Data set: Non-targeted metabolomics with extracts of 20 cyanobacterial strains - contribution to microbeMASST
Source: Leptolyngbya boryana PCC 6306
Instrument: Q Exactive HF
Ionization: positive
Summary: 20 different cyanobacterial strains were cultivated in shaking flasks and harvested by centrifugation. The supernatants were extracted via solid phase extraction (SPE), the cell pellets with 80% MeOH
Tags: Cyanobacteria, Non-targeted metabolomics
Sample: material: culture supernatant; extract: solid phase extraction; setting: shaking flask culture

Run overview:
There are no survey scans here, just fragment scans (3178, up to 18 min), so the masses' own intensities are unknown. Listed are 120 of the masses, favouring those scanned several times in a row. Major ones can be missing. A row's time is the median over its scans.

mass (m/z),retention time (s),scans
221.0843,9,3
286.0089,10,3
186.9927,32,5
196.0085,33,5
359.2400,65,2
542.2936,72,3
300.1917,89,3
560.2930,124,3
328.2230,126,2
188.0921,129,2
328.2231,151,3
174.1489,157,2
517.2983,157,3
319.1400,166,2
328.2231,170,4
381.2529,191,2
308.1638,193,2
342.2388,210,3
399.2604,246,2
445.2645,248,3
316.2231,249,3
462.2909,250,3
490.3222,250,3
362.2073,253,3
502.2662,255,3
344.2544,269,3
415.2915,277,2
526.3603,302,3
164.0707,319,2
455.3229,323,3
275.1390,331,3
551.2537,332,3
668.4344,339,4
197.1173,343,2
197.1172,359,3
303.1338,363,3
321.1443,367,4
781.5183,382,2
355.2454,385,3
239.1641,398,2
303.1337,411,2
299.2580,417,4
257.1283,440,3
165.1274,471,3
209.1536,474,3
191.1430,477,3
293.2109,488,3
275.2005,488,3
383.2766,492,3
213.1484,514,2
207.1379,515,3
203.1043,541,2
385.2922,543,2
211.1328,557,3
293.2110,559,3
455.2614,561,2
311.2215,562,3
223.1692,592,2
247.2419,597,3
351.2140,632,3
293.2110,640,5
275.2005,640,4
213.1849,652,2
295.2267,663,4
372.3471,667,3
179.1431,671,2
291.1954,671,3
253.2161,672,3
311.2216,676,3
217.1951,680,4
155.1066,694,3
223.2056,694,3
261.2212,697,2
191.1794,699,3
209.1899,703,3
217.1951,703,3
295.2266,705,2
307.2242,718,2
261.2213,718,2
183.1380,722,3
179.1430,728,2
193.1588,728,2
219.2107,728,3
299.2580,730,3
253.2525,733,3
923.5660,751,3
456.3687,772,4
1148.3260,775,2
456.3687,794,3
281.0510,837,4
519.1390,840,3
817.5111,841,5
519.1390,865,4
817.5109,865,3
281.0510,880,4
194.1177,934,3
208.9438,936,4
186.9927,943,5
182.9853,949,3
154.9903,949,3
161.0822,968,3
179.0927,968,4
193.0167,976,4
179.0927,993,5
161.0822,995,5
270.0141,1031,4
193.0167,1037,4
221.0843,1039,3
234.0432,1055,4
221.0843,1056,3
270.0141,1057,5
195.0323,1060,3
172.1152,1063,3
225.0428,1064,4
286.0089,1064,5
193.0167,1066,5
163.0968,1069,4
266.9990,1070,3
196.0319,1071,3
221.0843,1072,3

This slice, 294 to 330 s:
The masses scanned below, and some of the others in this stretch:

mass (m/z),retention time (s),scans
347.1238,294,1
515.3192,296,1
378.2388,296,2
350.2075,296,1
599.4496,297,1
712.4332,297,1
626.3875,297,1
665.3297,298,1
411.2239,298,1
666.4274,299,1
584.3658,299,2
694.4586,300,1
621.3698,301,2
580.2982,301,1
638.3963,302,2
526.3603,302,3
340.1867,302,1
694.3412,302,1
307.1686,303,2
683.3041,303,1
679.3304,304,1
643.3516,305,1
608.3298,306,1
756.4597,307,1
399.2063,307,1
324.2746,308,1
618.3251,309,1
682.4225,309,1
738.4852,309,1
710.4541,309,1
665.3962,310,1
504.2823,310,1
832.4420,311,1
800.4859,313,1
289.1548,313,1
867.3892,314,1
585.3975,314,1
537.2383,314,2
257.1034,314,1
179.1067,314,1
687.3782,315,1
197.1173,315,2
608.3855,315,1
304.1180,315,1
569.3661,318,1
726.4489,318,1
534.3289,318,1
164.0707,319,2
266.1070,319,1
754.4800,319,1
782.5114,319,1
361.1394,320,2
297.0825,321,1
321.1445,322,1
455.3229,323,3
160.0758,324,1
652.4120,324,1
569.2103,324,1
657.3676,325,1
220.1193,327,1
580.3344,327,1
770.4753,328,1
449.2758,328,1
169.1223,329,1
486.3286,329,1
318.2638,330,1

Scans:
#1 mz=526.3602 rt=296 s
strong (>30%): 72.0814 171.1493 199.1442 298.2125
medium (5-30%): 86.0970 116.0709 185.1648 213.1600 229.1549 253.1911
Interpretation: Best ion formula, uncertain: C26H48N5O6+. Confidence 0.51.
Fragment ions:
  298.2125 C15H28N3O3+
  253.1911 C14H25N2O2+
  229.1549 C11H21N2O3+
  213.1600 C11H21N2O2+
  199.1442 C10H19N2O2+
  185.1648 C10H21N2O+
  171.1493 C9H19N2O+
  116.0709 C5H10NO2+
  86.0970 C5H12N+
  72.0814 C4H10N+

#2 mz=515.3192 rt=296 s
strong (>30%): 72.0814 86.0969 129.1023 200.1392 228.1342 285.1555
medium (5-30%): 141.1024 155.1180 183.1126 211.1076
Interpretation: Best ion formula, uncertain: C23H43N6O7+. The call may need more than this one scan. Confidence 0.64.
Fragment ions:
  228.1342 C10H18N3O3+
  211.1076 C10H15N2O3+
  200.1392 C9H18N3O2+
  183.1126 C9H15N2O2+
  155.1180 C8H15N2O+
  141.1024 C7H13N2O+
  129.1023 C6H13N2O+
  86.0969 C5H12N+
  72.0814 C4H10N+

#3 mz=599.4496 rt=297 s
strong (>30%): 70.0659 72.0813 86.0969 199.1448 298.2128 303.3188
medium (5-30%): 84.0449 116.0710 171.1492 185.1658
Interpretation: Low-mass fragments fit 171.1492 C9H19N2O+, 116.0710 C5H10NO2+, 86.0969 C5H12N+, 84.0449 C4H6NO+, 72.0813 C4H10N+. Commonly read as 86.0969 (leucine or isoleucine immonium), 84.0449 (glutamate or glutamine fragment), though other structures fit.

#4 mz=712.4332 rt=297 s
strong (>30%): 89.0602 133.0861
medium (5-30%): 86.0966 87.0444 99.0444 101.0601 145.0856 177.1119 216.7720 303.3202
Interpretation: Low-mass fragments fit 133.0861 C6H13O3+, 101.0601 C5H9O2+, 99.0444 C5H7O2+, 89.0602 C4H9O2+, 87.0444 C4H7O2+, 86.0966 C5H12N+. Commonly read as 133.0861 (polyethylene glycol unit), 89.0602 (polyethylene glycol unit), though other structures fit.

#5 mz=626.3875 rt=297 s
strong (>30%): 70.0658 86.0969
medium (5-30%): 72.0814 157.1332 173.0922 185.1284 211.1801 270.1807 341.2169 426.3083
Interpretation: Low-mass fragments fit 173.0922 C7H13N2O3+, 86.0969 C5H12N+, 72.0814 C4H10N+, 70.0658 C4H8N+. Commonly read as 86.0969 (leucine or isoleucine immonium), 70.0658 (proline immonium), though other structures fit.

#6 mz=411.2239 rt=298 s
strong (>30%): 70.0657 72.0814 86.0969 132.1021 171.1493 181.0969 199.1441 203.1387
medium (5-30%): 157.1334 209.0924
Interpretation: Best ion formula, uncertain: C19H31N4O6+. Another ion of the same compound would help confirm this. Confidence 0.85.
Fragment ions:
  209.0924 C10H13N2O3+
  203.1387 C9H19N2O3+
  199.1441 C10H19N2O2+
  181.0969 C9H13N2O2+
  171.1493 C9H19N2O+
  157.1334 C8H17N2O+
  132.1021 C6H14NO2+
  86.0969 C5H12N+
  72.0814 C4H10N+
  70.0657 C4H8N+

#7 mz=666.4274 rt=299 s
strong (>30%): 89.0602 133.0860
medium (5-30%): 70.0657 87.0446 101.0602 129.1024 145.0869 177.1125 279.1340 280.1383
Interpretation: Best ion formula, uncertain: C29H64NO15+. Confidence 0.83. Class: Organooxygen compounds.
Fragment ions:
  177.1125 C8H17O4+
  145.0869 C7H13O3+
  133.0860 C6H13O3+
  101.0602 C5H9O2+
  89.0602 C4H9O2+
  87.0446 C4H7O2+

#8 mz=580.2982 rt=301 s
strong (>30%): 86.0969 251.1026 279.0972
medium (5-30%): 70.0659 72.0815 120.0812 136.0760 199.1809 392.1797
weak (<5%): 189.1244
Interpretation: Low-mass fragments fit 136.0760 C8H10NO+, 120.0812 C8H10N+, 86.0969 C5H12N+. Commonly read as 136.0760 (tyrosine immonium), 86.0969 (leucine or isoleucine immonium), though other structures fit.

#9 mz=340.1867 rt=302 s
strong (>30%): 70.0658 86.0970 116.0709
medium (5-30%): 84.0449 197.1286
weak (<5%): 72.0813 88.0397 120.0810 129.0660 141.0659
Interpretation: Tentatively CCC(C)C(NC(=O)C1CCC(=O)N1)C(=O)N1CCCC1C(=O)O or a related isomer (C16H25N3O5, [M+H]+). Confidence 0.60.
Fragment ions:
  197.1286 C10H17N2O2+
  116.0709 C5H10NO2+
  86.0970 C5H12N+
  84.0449 C4H6NO+
  70.0658 C4H8N+

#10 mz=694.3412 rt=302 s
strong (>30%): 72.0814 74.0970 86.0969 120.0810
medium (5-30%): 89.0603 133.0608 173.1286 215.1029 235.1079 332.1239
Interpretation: C31H48N7O11+; most likely C31H47N7O11 as [M+H]+. No structure assigned. Confidence 0.85. Class: Polypeptides. A better scan would help confirm this.
Structure candidates for C31H47N7O11 [M+H]+, most likely first:
  0.07 CCC(C)C(NC(=O)C1CCCN1C(=O)C(CCC(=O)O)NC(=O)C(CCC(N)=O)NC(=O)C1CCC(=O)N1)C(=O)N1CCCC1C(=O)O (in silico)
  0.03 CC(C)CC(NC(=O)C1CCCN1C(=O)C(CCC(=O)O)NC(=O)C(CCC(N)=O)NC(=O)C1CCC(=O)N1)C(=O)N1CCCC1C(=O)O (in silico)
  0.90 something else
Fragment ions:
  332.1239 C14H16N6O4+•
  235.1079 C12H15N2O3+
  215.1029 C9H15N2O4+
  173.1286 C8H17N2O2+
  133.0608 C4H9N2O3+
  120.0810 C8H10N+
  89.0603 C4H9O2+
  86.0969 C5H12N+
  74.0970 C4H12N+
  72.0814 C4H10N+

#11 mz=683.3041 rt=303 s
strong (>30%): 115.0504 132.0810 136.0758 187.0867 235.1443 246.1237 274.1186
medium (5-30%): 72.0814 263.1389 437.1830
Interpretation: Best ion formula, uncertain: C33H43N6O10+. Confidence 0.58.
Fragment ions:
  274.1186 C14H16N3O3+
  263.1389 C14H19N2O3+
  246.1237 C13H16N3O2+
  235.1443 C13H19N2O2+
  187.0867 C11H11N2O+
  136.0758 C8H10NO+
  132.0810 C9H10N+
  115.0504 C4H7N2O2+
  72.0814 C4H10N+

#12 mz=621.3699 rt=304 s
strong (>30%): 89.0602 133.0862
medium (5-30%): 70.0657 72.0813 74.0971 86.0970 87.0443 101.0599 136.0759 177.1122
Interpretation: Low-mass fragments fit 136.0759 C8H10NO+, 133.0862 C6H13O3+, 101.0599 C5H9O2+, 89.0602 C4H9O2+, 87.0443 C4H7O2+, 86.0970 C5H12N+, 74.0971 C4H12N+, 72.0813 C4H10N+, 70.0657 C4H8N+. Commonly read as 136.0759 (tyrosine immonium), 133.0862 (polyethylene glycol unit), 89.0602 (polyethylene glycol unit), though other structures fit.

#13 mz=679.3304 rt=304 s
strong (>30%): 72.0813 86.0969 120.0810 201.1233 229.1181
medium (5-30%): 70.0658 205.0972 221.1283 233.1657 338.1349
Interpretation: Low-mass fragments fit 120.0810 C8H10N+, 86.0969 C5H12N+, 72.0813 C4H10N+, 70.0658 C4H8N+. Commonly read as 120.0810 (phenylalanine immonium), 86.0969 (leucine or isoleucine immonium), though other structures fit.

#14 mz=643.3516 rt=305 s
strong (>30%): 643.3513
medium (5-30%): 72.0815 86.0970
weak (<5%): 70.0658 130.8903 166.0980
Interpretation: Low-mass fragments fit 166.0980 C8H12N3O+, 86.0970 C5H12N+. Commonly read as 86.0970 (leucine or isoleucine immonium), though other structures fit.

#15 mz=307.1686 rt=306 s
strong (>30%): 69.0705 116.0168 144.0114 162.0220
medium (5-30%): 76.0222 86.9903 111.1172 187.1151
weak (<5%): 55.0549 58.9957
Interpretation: Best ion formula, uncertain: C13H27N2O4S+. Confidence 0.73.
Fragment ions:
  187.1151 C10H19OS+
  162.0220 C5H8NO3S+
  144.0114 C5H6NO2S+
  116.0168 C4H6NOS+
  111.1172 C8H15+
  86.9903 C3H3OS+
  76.0222 C2H6NS+
  69.0705 C5H9+
  55.0549 C4H7+

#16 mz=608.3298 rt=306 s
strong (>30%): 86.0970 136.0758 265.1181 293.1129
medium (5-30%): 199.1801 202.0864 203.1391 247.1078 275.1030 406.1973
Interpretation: Low-mass fragments fit 136.0758 C8H10NO+, 86.0970 C5H12N+. Commonly read as 136.0758 (tyrosine immonium), 86.0970 (leucine or isoleucine immonium), though other structures fit.

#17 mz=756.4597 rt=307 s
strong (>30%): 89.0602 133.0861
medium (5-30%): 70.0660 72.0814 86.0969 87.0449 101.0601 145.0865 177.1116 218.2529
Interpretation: Low-mass fragments fit 145.0865 C7H13O3+, 133.0861 C6H13O3+, 101.0601 C5H9O2+, 89.0602 C4H9O2+, 86.0969 C5H12N+, 72.0814 C4H10N+. Commonly read as 133.0861 (polyethylene glycol unit), 89.0602 (polyethylene glycol unit), 86.0969 (leucine or isoleucine immonium), though other structures fit.

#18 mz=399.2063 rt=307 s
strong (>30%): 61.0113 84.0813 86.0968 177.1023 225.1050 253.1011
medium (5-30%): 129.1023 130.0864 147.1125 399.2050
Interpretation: Low-mass fragments fit 130.0864 C6H12NO2+, 129.1023 C6H13N2O+, 86.0968 C5H12N+, 84.0813 C5H10N+. Commonly read as 86.0968 (leucine or isoleucine immonium), 84.0813 (lysine or pipecolate immonium), though other structures fit. Tentative formulas, best first: C18H31N4O4S+, score 0.16.

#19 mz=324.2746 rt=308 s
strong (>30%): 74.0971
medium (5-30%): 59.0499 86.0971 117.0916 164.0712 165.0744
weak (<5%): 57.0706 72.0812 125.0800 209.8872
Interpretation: Best ion formula, uncertain: C16H38NO5+. Confidence 0.66.
Fragment ions:
  117.0916 C6H13O2+
  59.0499 C3H7O+
  57.0706 C4H9+

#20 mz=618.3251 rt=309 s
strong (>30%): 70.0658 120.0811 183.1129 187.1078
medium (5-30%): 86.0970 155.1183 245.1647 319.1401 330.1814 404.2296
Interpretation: Low-mass fragments fit 155.1183 C8H15N2O+, 120.0811 C8H10N+, 86.0970 C5H12N+, 70.0658 C4H8N+. Commonly read as 120.0811 (phenylalanine immonium), 86.0970 (leucine or isoleucine immonium), 70.0658 (proline immonium), though other structures fit.

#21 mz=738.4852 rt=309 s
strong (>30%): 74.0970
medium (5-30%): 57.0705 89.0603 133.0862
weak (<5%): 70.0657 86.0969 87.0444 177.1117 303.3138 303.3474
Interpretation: Low-mass fragments fit 133.0862 C6H13O3+, 89.0603 C4H9O2+, 74.0970 C4H12N+. Commonly read as 89.0603 (polyethylene glycol unit), though other structures fit.

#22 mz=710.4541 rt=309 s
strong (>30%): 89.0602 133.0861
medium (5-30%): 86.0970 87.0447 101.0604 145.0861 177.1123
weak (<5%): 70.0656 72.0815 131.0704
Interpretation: C31H68NO16+; most likely C31H64O16 as [M+NH4]+. No structure assigned. Confidence 0.84. Class: Organooxygen compounds.
Structure candidates for C31H64O16 [M+NH4]+, most likely first:
  0.15 COCCOCCOCCOCCOCCOCCOCCOCCOCCOCCOCCOCCOCCOCCOCCO
  0.03 OCCOCCOCCOCCOCCOCCOCCCOCCOCCOCCOCCOCCOCCOCCOCCO (in silico)
  0.03 CC(COCCOCCOCCOCCOCCOCCOCCO)OCCOCCOCCOCCOCCOCCOCCO (in silico)
  0.03 OCCOCCOCCOCCOCCOCCOCCOCCCOCCOCCOCCOCCOCCOCCOCCO (in silico)
  0.76 something else
Fragment ions:
  177.1123 C8H17O4+
  145.0861 C7H13O3+
  133.0861 C6H13O3+
  101.0604 C5H9O2+
  89.0602 C4H9O2+
  87.0447 C4H7O2+

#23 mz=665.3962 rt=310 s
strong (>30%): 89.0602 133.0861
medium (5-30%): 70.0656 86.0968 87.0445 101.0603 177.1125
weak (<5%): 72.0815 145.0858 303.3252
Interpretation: Best ion formula, uncertain: C29H61O16+. Confidence 0.56.
Structure candidates for C29H60O16 [M+H]+, most likely first:
  0.05 OCCOCCOCCOCCOCCOCCOCCOCC(O)COCCOCCOCCOCCOCCOCCO (in silico)
  0.03 OCCOCCOCCOCCOCCOCCOCCOCCOCCOCCOCCOCCOCCOCC(O)CO (in silico)
  0.03 OCCOCCOCCOCCOCCOCCOCCOCOCCOCCOCCOCCOCCOCCOCCO (in silico)
  0.89 something else
Fragment ions:
  177.1125 C8H17O4+
  133.0861 C6H13O3+
  101.0603 C5H9O2+
  89.0602 C4H9O2+
  87.0445 C4H7O2+

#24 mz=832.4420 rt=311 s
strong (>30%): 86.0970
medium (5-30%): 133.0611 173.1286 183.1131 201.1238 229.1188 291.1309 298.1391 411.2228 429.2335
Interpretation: Low-mass fragments fit 173.1286 C8H17N2O2+, 86.0970 C5H12N+. Commonly read as 86.0970 (leucine or isoleucine immonium), though other structures fit.

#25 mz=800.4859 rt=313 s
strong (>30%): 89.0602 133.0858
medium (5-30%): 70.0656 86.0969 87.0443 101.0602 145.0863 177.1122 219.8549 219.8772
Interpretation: Best ion formula, uncertain: C34H74NO19+. Confidence 0.85.
Fragment ions:
  177.1122 C8H17O4+
  145.0863 C7H13O3+
  133.0858 C6H13O3+
  101.0602 C5H9O2+
  89.0602 C4H9O2+
  87.0443 C4H7O2+

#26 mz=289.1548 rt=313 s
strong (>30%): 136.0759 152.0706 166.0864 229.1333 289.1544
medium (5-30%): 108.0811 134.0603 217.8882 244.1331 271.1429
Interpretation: C16H21N2O3+; most likely C16H20N2O3 as [M+H]+. No structure assigned. Confidence 0.78.
Fragment ions:
  289.1544 precursor
  244.1331 C15H18NO2+ (loss of CH3NO)
  229.1333 C14H17N2O+ (loss of C2H4O2)
  166.0864 C9H12NO2+
  152.0706 C8H10NO2+
  136.0759 C8H10NO+
  134.0603 C8H8NO+
  108.0811 C7H10N+

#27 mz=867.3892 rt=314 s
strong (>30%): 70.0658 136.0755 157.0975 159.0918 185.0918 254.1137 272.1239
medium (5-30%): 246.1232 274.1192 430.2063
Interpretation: Low-mass fragments fit 159.0918 C10H11N2+, 157.0975 C7H13N2O2+, 70.0658 C4H8N+. Commonly read as 159.0918 (tryptophan immonium), 70.0658 (proline immonium), though other structures fit.

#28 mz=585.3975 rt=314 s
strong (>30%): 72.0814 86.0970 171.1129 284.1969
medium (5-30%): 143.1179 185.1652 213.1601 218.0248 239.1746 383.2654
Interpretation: C28H53N6O7+; most likely C28H52N6O7 as [M+H]+. No structure assigned. Confidence 0.94.
Fragment ions:
  383.2654 C19H35N4O4+
  284.1969 C14H26N3O3+
  239.1746 C11H21N5O+•
  213.1601 C11H21N2O2+
  185.1652 C10H21N2O+
  171.1129 C8H15N2O2+
  143.1179 C7H15N2O+
  86.0970 C5H12N+
  72.0814 C4H10N+

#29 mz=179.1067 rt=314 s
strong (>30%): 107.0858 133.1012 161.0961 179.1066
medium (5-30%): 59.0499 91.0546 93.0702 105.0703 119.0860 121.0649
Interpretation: Ion formula C11H15O2+; adduct and structure open. Confidence 1.00.
Fragment ions:
  179.1066 precursor
  161.0961 C11H13O+ (loss of H2O)
  133.1012 C10H13+ (loss of CH2O2)
  121.0649 C8H9O+ (loss of C3H6O)
  119.0860 C9H11+ (loss of C2H4O2)
  107.0858 C8H11+ (loss of C3H4O2)
  105.0703 C8H9+ (loss of C3H6O2)
  93.0702 C7H9+ (loss of C4H6O2)
  91.0546 C7H7+ (loss of C4H8O2)
  59.0499 C3H7O+

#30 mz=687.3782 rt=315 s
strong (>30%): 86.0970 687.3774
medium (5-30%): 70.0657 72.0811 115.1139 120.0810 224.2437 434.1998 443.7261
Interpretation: Low-mass fragments fit 120.0810 C8H10N+, 86.0970 C5H12N+, 72.0811 C4H10N+, 70.0657 C4H8N+. Commonly read as 120.0810 (phenylalanine immonium), 86.0970 (leucine or isoleucine immonium), 70.0657 (proline immonium), though other structures fit.

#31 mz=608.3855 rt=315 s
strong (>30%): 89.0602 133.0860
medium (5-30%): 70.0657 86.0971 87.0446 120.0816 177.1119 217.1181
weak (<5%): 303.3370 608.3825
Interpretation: Likely HO-PEG13-OH, OCCOCCOCCOCCOCCOCCOCCOCCOCCOCCOCCOCCOCCO (C26H54O14, [M+NH4]+). Confidence 0.84. Class: Organooxygen compounds.
Structure candidates for C26H54O14 [M+NH4]+, most likely first:
  0.84 HO-PEG13-OH, OCCOCCOCCOCCOCCOCCOCCOCCOCCOCCOCCOCCOCCO
  0.16 something else
Fragment ions:
  608.3825 precursor
  177.1119 C8H17O4+ from *CCOCCOCCOCCO
  133.0860 C6H13O3+ from *CCOCCOCCO
  89.0602 C4H9O2+ from *CCOCCO
  87.0446 C4H7O2+

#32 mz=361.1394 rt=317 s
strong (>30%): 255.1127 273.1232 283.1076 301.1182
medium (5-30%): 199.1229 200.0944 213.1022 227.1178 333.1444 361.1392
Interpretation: C18H21N2O6+; most likely C18H20N2O6 as [M+H]+. No structure assigned. Confidence 0.97.
Structure candidates for C18H20N2O6 [M+H]+, most likely first:
  0.09 CC1=C(CCC(=O)O)C(=Cc2[nH]c(C=O)c(C)c2CCC(=O)O)NC1=O (in silico)
  0.03 Cc1c(-c2[nH]c(C=O)c(CCC(=O)O)c2C)[nH]c(C=O)c1CCC(=O)O (in silico)
  0.03 Cc1c(C=O)[nH]c(-c2[nH]c(C=O)c(C)c2CCC(=O)O)c1CCC(=O)O (in silico)
  0.85 something else
Fragment ions:
  361.1392 precursor
  301.1182 C16H17N2O4+ (loss of C2H4O2)
  283.1076 C16H15N2O3+ (loss of C2H6O3)
  273.1232 C15H17N2O3+ (loss of C3H4O3)
  255.1127 C15H15N2O2+
  227.1178 C14H15N2O+
  213.1022 C13H13N2O+
  200.0944 C12H12N2O+•
  199.1229 C13H15N2+

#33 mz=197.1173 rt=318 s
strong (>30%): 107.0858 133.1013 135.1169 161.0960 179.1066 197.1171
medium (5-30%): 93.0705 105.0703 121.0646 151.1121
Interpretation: Putatively Loliolide (C11H16O3, [M+H]+): C1=C2C(C)(C)CC(O)CC2(C)OC1=O. Compound class: Organoheterocyclic compounds / Benzofurans.
Fragment ions:
  197.1171 precursor
  179.1066 C11H15O2+ (loss of H2O)
  161.0960 C11H13O+ (loss of 2 H2O)
  151.1121 C10H15O+ (loss of CH2O2)
  135.1169 C10H15+ (loss of CH2O3)
  133.1013 C10H13+ (loss of CH2O2 + H2O)
  121.0646 C8H9O+ (loss of C3H8O2)
  107.0858 C8H11+ (loss of C3H6O3)
  105.0703 C8H9+ (loss of C3H8O3)
  93.0705 C7H9+

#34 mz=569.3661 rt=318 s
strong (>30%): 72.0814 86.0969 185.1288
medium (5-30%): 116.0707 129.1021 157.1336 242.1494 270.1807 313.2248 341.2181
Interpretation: Low-mass fragments fit 157.1336 C8H17N2O+, 116.0707 C5H10NO2+, 86.0969 C5H12N+, 72.0814 C4H10N+. Commonly read as 86.0969 (leucine or isoleucine immonium), though other structures fit.

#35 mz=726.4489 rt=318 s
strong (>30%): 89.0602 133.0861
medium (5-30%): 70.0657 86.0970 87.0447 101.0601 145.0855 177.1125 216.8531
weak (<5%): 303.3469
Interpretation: C31H68NO17+; most likely C31H64O17 as [M+NH4]+. No structure assigned. Confidence 0.79. Class: Glycerolipids.
Structure candidates for C31H64O17 [M+NH4]+, most likely first:
  0.07 OCCOCCOCCOCCOCCOCCOCCOCC(O)COCCOCCOCCOCCOCCOCCOCCO (in silico)
  0.03 OCCOCCOCCOCCOCCOCCOCCOCCOCC(O)COCCOCCOCCOCCOCCOCCO (in silico)
  0.90 something else
Fragment ions:
  177.1125 C8H17O4+
  145.0855 C7H13O3+
  133.0861 C6H13O3+
  101.0601 C5H9O2+
  89.0602 C4H9O2+
  87.0447 C4H7O2+

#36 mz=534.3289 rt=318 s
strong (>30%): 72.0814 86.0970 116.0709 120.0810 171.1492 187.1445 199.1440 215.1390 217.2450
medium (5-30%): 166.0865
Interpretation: Low-mass fragments fit 171.1492 C9H19N2O+, 120.0810 C8H10N+, 116.0709 C5H10NO2+, 86.0970 C5H12N+, 72.0814 C4H10N+. Commonly read as 120.0810 (phenylalanine immonium), 86.0970 (leucine or isoleucine immonium), though other structures fit.

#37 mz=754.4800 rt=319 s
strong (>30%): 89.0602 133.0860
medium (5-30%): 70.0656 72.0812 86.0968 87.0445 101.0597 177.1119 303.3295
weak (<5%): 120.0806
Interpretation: Tentatively OCCCOCCOCCOCCOCCOCCOCCOCCOCCOCCOCCOCCOCCOCCOCCOCCO or a related isomer (C33H68O17, [M+NH4]+). Confidence 0.51.
Fragment ions:
  177.1119 C8H17O4+
  133.0860 C6H13O3+
  101.0597 C5H9O2+
  89.0602 C4H9O2+
  87.0445 C4H7O2+

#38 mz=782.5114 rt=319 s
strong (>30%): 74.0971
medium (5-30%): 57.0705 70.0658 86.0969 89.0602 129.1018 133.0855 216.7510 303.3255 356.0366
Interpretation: Low-mass fragments fit 89.0602 C4H9O2+, 86.0969 C5H12N+, 74.0971 C4H12N+. Commonly read as 89.0602 (polyethylene glycol unit), though other structures fit.

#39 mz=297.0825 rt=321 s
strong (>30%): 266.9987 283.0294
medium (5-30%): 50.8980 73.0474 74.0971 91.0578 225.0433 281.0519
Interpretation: Reads as iron adduct ion (FeC10H25O4S+). Confidence 0.68.

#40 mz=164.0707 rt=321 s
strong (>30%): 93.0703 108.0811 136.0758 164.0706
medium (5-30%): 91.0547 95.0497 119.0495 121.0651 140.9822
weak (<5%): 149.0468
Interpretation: C9H10NO2+; most likely C9H9NO2 as [M+H]+. No structure assigned. Confidence 0.86.
Fragment ions:
  164.0706 precursor
  136.0758 C8H10NO+ (loss of CO)
  121.0651 C8H9O+ (loss of HNCO)
  119.0495 C8H7O+ (loss of CH3NO)
  108.0811 C7H10N+ (loss of C2O2)
  95.0497 C6H7O+ (loss of C3H3NO)
  93.0703 C7H9+ (loss of C2HNO2)
  91.0547 C7H7+ (loss of C2H3NO2)

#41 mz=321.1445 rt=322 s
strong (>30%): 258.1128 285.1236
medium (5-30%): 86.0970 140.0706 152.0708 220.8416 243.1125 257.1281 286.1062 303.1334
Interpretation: Ion formula C16H21N2O5+; adduct and structure open. Confidence 0.99.
Fragment ions:
  285.1236 C16H17N2O3+ (loss of 2 H2O)
  258.1128 C15H16NO3+ (loss of CH5NO2)
  243.1125 C14H15N2O2+ (loss of C2H6O3)
  152.0708 C8H10NO2+
  140.0706 C7H10NO2+
  86.0970 C5H12N+

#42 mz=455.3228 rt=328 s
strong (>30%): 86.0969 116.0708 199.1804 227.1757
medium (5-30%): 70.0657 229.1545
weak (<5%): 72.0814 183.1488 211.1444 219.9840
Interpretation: Ion formula C23H43N4O5+; adduct and structure open. Confidence 1.00. Class: Polypeptides.
Fragment ions:
  229.1545 C11H21N2O3+
  227.1757 C12H23N2O2+
  199.1804 C11H23N2O+
  116.0708 C5H10NO2+
  86.0969 C5H12N+
  70.0657 C4H8N+

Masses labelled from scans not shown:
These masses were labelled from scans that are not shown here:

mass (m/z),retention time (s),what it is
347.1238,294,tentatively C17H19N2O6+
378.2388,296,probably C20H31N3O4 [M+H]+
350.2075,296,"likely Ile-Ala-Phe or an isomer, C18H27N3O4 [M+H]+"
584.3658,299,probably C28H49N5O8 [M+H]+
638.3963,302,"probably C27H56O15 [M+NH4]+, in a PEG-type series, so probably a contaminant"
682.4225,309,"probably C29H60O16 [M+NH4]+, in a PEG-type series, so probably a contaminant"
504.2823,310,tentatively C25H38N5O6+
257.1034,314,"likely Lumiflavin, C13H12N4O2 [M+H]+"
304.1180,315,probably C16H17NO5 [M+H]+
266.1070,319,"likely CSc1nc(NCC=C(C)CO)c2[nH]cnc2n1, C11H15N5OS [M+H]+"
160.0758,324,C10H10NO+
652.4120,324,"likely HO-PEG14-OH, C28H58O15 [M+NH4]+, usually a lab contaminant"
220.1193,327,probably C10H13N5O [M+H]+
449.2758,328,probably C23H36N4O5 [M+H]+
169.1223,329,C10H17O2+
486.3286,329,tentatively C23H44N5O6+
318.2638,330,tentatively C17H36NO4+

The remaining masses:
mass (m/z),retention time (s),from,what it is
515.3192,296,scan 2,tentatively C23H43N6O7+
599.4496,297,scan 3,no label
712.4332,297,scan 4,no label
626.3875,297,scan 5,no label
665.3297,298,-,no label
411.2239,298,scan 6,tentatively C19H31N4O6+
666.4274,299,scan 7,"tentatively C29H64NO15+, in a PEG-type series, so probably a contaminant"
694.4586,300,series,"likely an ethoxylated polymer, in a series with steps of C2H4O"
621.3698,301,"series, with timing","probably [M+H]+ of the molecule that gives 638.3963 (C27H56O15), in a PEG-type series, so probably a contaminant"
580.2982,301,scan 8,no label
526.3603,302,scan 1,tentatively C26H48N5O6+
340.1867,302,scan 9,"tentatively CCC(C)C(NC(=O)C1CCC(=O)N1)C(=O)N1CCCC1C(=O)O or an isomer, C16H25N3O5 [M+H]+"
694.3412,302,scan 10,probably C31H47N7O11 [M+H]+
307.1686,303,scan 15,tentatively C13H27N2O4S+
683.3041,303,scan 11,tentatively C33H43N6O10+
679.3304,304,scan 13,no label
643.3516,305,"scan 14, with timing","probably [M+Na]+ of the molecule that gives 638.3963 (C27H56O15), in a PEG-type series, so probably a contaminant"
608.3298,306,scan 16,no label
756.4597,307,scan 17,no label
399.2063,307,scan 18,no label
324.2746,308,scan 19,tentatively C16H38NO5+
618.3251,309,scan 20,no label
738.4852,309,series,"likely an ethoxylated polymer, in a series with steps of C2H4O"
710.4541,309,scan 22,"probably C31H64O16 [M+NH4]+, in a PEG-type series, so probably a contaminant"
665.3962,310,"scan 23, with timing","probably [M+H]+ of the molecule that gives 682.4225 (C29H60O16), in a PEG-type series, so probably a contaminant"
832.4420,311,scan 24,no label
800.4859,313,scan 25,tentatively C34H74NO19+
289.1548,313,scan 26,probably C16H20N2O3 [M+H]+
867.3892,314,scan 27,no label
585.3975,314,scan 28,probably C28H52N6O7 [M+H]+
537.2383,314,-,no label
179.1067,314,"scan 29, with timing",probably [M+H-H2O]+ of the molecule that gives 197.1173 (putatively Loliolide)
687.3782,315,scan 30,no label
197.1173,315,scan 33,"putatively Loliolide, C11H16O3 [M+H]+"
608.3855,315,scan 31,"likely HO-PEG13-OH, C26H54O14 [M+NH4]+, usually a lab contaminant"
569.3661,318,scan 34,no label
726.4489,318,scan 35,"probably C31H64O17 [M+NH4]+, in a PEG-type series, so probably a contaminant"
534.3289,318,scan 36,no label
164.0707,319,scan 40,probably C9H9NO2 [M+H]+
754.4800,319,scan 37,"tentatively OCCCOCCOCCOCCOCCOCCOCCOCCOCCOCCOCCOCCOCCOCCOCCOCCO or an isomer, C33H68O17 [M+NH4]+, usually a lab contaminant"
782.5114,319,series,"likely an ethoxylated polymer, in a series with steps of C2H4O"
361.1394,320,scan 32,probably C18H20N2O6 [M+H]+
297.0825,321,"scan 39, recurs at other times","probably an iron adduct ion (perhaps background, or a peak's tail)"
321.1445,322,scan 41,C16H21N2O5+
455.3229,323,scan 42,C23H43N4O5+
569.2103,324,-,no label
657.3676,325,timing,"probably [M+Na]+ of the molecule that gives 652.4120 (likely HO-PEG14-OH), usually a lab contaminant"
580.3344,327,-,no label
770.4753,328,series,"likely an ethoxylated polymer, in a series with steps of C2H4O"

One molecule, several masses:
- At 302 s, 3 masses probably come from one molecule, C27H56O15, in a PEG-type series, so probably a contaminant: 638.3963 [M+NH4]+, 621.3698 [M+H]+ and 643.3516 [M+Na]+.
- At 309 s, 2 masses probably come from one molecule, C29H60O16, in a PEG-type series, so probably a contaminant: 682.4225 [M+NH4]+ and 665.3962 [M+H]+.
- At 315 s, 2 masses probably come from one molecule, putatively Loliolide (C11H16O3): 197.1173 [M+H]+ and 179.1067 [M+H-H2O]+.
- At 324 s, 2 masses probably come from one molecule, likely HO-PEG14-OH (C28H58O15), usually a lab contaminant: 652.4120 [M+NH4]+ and 657.3676 [M+Na]+.